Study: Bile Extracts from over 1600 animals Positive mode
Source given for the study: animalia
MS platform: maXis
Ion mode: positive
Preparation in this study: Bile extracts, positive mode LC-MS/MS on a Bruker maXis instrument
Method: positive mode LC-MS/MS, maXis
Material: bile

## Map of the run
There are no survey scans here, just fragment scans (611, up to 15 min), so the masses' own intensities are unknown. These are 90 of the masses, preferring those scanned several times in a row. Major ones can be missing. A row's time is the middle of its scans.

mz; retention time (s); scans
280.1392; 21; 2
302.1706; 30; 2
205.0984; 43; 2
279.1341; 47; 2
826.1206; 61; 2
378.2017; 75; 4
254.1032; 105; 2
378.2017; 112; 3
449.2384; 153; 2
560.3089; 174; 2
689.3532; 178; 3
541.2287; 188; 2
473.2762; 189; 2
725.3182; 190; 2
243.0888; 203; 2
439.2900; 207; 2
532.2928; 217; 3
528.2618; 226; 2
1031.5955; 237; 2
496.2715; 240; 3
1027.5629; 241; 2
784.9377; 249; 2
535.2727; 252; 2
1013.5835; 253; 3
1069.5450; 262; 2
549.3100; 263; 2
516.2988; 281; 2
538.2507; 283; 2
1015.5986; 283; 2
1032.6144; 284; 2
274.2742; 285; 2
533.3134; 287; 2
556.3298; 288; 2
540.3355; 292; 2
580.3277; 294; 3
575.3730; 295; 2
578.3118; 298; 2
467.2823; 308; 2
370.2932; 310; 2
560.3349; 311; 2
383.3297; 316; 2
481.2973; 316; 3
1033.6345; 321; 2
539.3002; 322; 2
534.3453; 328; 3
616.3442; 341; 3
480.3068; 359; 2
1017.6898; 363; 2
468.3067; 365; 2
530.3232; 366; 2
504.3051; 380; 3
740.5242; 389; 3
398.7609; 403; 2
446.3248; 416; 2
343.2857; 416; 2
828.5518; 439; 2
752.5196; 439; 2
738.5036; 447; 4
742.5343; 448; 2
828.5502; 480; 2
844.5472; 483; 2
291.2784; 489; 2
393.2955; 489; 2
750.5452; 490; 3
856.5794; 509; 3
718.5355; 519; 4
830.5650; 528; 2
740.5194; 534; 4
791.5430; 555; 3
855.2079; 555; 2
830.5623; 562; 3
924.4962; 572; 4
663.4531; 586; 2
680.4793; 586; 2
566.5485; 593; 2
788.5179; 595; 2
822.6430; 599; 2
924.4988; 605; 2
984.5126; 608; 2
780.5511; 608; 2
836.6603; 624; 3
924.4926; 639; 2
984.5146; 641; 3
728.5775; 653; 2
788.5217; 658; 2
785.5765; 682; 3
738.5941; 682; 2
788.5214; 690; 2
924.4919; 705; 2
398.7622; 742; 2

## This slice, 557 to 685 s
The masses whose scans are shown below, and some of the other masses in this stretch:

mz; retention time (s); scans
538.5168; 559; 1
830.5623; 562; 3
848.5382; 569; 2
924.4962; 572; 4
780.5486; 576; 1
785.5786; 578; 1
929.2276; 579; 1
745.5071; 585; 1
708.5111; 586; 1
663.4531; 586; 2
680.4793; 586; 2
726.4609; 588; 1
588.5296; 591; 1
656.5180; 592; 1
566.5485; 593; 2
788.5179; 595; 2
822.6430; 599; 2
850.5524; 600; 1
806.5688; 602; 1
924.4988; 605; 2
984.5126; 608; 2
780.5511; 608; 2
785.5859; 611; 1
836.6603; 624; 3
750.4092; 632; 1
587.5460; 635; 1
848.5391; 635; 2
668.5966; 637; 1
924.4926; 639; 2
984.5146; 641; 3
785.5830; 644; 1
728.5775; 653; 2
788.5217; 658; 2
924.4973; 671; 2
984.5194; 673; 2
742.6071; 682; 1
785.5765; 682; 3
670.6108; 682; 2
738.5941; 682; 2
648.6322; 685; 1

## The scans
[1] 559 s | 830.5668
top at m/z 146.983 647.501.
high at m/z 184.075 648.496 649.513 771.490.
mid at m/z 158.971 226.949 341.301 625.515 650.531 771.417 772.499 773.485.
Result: A weak lead: PC O-38:6;O, C46H82NO8P, [M+Na]+. (p = 0.61).
Fragment ions: 146.983 = C2H5NaO4P+; 771.490 = C43H73NaO8P+ (loss of C3H9N)

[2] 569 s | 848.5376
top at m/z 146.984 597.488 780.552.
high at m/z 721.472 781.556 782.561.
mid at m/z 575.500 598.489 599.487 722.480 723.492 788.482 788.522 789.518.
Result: Ion formula probably C45H80NNaO10P+. This ion alone may not settle the call. (p = 0.60).
Fragment ions: 146.984 = C4H4O4P+; 788.482 = C42H72NNaO9P+ (loss of C3H8O); 788.522 = C43H76NNaO8P+ (loss of C2H4O2)

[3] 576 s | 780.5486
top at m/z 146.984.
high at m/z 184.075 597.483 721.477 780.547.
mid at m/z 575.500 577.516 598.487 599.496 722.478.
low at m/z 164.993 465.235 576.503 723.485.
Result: Likely formula C42H80NO8P ([M+Na]+, ion C42H80NNaO8P+). (p = 0.74). Class: Glycerophospholipids.
Fragment ions: 146.984 = C4H4O4P+; 164.993 = C2H7NaO5P+; 721.477 = C39H71NaO8P+ (loss of C3H9N); 780.547 = C42H80NNaO8P+ precursor

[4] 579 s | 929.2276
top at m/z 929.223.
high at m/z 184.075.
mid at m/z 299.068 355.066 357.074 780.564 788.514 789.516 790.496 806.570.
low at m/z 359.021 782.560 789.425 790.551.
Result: Likely siloxane background ion. This scan alone may not settle the call. (p = 0.93)

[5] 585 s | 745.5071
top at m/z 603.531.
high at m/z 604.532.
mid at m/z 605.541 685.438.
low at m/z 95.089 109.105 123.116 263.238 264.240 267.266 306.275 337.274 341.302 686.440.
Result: Ion formula probably C39H74N2O9P+. This scan alone may not settle the call. (p = 0.70).
Fragment ions: 263.238 = C18H31O+; 337.274 = C21H37O3+; 603.531 = C34H71N2O6+ (loss of C5H3O3P); 686.440 = C36H65NO9P+ (loss of C3H9N)

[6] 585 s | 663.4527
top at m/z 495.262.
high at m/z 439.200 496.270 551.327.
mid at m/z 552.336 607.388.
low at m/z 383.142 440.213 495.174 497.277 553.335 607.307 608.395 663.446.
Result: Composition C42H64O4P+; not identified further. This scan alone may not settle the call.

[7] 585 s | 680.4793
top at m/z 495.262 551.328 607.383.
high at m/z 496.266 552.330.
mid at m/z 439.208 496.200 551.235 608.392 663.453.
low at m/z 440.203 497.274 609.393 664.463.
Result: Ion formula probably C42H67NO4P+. (p = 0.86). Class: Organic phosphoric acids and derivatives.
Fragment ions: 439.208 = C26H32O4P+; 440.203 = C25H31NO4P+; 551.328 = C34H48O4P+ (loss of C8H19N); 608.392 = C37H55NO4P+ (loss of C5H12); 663.453 = C42H64O4P+ (loss of NH3)

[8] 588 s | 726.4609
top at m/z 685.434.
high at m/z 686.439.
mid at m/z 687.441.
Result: Formula candidates: C35H68NO14+, score 0.08. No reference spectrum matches.

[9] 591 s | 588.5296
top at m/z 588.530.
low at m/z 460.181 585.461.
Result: Composition C36H71NNaO3+; not identified further. This ion alone may not settle the call.

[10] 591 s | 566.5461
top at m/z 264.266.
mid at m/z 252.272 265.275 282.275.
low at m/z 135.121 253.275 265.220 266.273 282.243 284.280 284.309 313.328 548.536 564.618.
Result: Composition C36H72NO3+; not identified further. This scan alone may not settle the call.

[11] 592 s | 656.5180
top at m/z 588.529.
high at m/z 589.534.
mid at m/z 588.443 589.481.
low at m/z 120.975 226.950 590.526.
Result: Likely inorganic or metal-containing ion. (p = 0.80)

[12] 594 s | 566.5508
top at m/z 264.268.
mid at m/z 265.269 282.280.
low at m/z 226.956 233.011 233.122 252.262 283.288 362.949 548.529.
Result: Lipid: Cer 18:1;O2/18:0 (C36H71NO3, [M+H]+). Double-bond positions are not determined.
Fragment ions: 264.268 = C18H34N+; 282.280 = C18H36NO+

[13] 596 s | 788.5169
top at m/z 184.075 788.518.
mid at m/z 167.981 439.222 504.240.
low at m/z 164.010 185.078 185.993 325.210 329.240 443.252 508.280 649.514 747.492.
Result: Ion formula probably C45H75NO8P+. This scan alone may not settle the call. (p = 0.50).
Fragment ions: 164.010 = C4H7NO4P+; 508.280 = C27H43NO6P+; 747.492 = C43H72O8P+ (loss of C2H3N); 788.518 = C45H75NO8P+ precursor

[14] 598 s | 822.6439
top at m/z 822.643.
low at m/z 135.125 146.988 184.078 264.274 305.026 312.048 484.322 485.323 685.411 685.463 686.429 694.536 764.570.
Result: Ion formula probably C46H89NNaO9+. This scan alone may not settle the call.

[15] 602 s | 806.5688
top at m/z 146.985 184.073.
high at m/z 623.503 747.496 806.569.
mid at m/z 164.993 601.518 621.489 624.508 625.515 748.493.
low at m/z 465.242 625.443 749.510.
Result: Likely formula C46H80NO8P ([M+H]+, ion C46H81NO8P+). (p = 0.88). Class: Glycerophospholipids.
Fragment ions: 146.985 = C4H4O4P+; 184.073 = C5H15NO4P+; 465.242 = C25H38O6P+; 747.496 = C43H72O8P+ (loss of C3H9N); 748.493 = C42H71NO8P+ (loss of C4H10); 749.510 = C43H74O8P+ (loss of C3H7N)

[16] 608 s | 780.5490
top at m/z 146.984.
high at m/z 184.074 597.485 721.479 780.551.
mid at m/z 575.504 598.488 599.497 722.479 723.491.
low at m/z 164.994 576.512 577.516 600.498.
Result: Likely formula C42H80NO8P ([M+Na]+, ion C42H80NNaO8P+). (p = 0.74). Class: Glycerophospholipids.
Fragment ions: 146.984 = C4H4O4P+; 721.479 = C39H71NaO8P+ (loss of C3H9N); 722.479 = C38H70NNaO8P+ (loss of C4H10); 723.491 = C39H73NaO8P+ (loss of C3H7N); 780.551 = C42H80NNaO8P+ precursor

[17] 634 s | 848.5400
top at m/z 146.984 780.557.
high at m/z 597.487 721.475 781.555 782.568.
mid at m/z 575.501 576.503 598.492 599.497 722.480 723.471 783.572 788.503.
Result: Ion formula probably C45H80NNaO10P+. This ion alone may not settle the call. (p = 0.60).
Fragment ions: 146.984 = C4H4O4P+; 576.503 = C36H66NO4+

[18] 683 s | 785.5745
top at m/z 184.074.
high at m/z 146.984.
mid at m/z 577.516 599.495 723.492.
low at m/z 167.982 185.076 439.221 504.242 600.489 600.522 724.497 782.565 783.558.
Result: Ion formula probably C43H82N2O8P+. This scan alone may not settle the call. (p = 0.70).
Fragment ions: 146.984 = C4H4O4P+; 184.074 = C5H15NO4P+; 439.221 = C18H36N2O8P+; 599.495 = C34H68N2O4P+ (loss of C9H14O4)

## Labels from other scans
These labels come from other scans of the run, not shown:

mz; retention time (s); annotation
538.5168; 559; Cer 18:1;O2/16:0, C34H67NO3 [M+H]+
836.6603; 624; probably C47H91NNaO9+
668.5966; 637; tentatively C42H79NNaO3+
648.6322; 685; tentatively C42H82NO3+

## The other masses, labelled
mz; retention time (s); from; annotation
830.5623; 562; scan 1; tentatively PC O-38:6;O, C46H82NO8P [M+Na]+
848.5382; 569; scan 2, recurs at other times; tentatively C45H80NNaO10P+ (perhaps background, or a peak's tail)
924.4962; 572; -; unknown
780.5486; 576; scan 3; probably C42H80NO8P [M+Na]+
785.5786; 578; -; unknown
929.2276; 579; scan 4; probably a siloxane background ion
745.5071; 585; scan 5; tentatively C39H74N2O9P+
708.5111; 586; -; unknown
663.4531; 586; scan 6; probably C42H64O4P+
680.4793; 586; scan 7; tentatively C42H67NO4P+
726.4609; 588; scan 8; unknown
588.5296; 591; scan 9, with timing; probably [M+Na]+ of the molecule that gives 566.5485 (Cer 18:1;O2/18:0)
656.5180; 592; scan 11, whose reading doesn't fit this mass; unknown
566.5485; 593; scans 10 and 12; Cer 18:1;O2/18:0, C36H71NO3 [M+H]+
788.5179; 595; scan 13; tentatively C45H75NO8P+
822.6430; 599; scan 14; tentatively C46H89NNaO9+
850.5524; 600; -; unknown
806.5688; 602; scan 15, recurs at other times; probably C46H80NO8P [M+H]+ (perhaps background, or a peak's tail)
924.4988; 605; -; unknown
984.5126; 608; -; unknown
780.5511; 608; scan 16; probably C42H80NO8P [M+Na]+
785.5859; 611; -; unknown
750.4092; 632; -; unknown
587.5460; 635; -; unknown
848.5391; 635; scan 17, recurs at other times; tentatively C45H80NNaO10P+ (perhaps background, or a peak's tail)
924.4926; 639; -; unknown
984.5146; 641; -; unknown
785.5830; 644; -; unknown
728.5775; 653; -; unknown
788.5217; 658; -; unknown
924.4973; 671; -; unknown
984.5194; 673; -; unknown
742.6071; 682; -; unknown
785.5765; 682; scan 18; tentatively C43H82N2O8P+
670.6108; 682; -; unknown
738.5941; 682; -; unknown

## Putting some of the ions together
- At 593 s, 2 masses probably come from one molecule, Cer 18:1;O2/18:0 (C36H71NO3): 566.5485 [M+H]+ and 588.5296 [M+Na]+.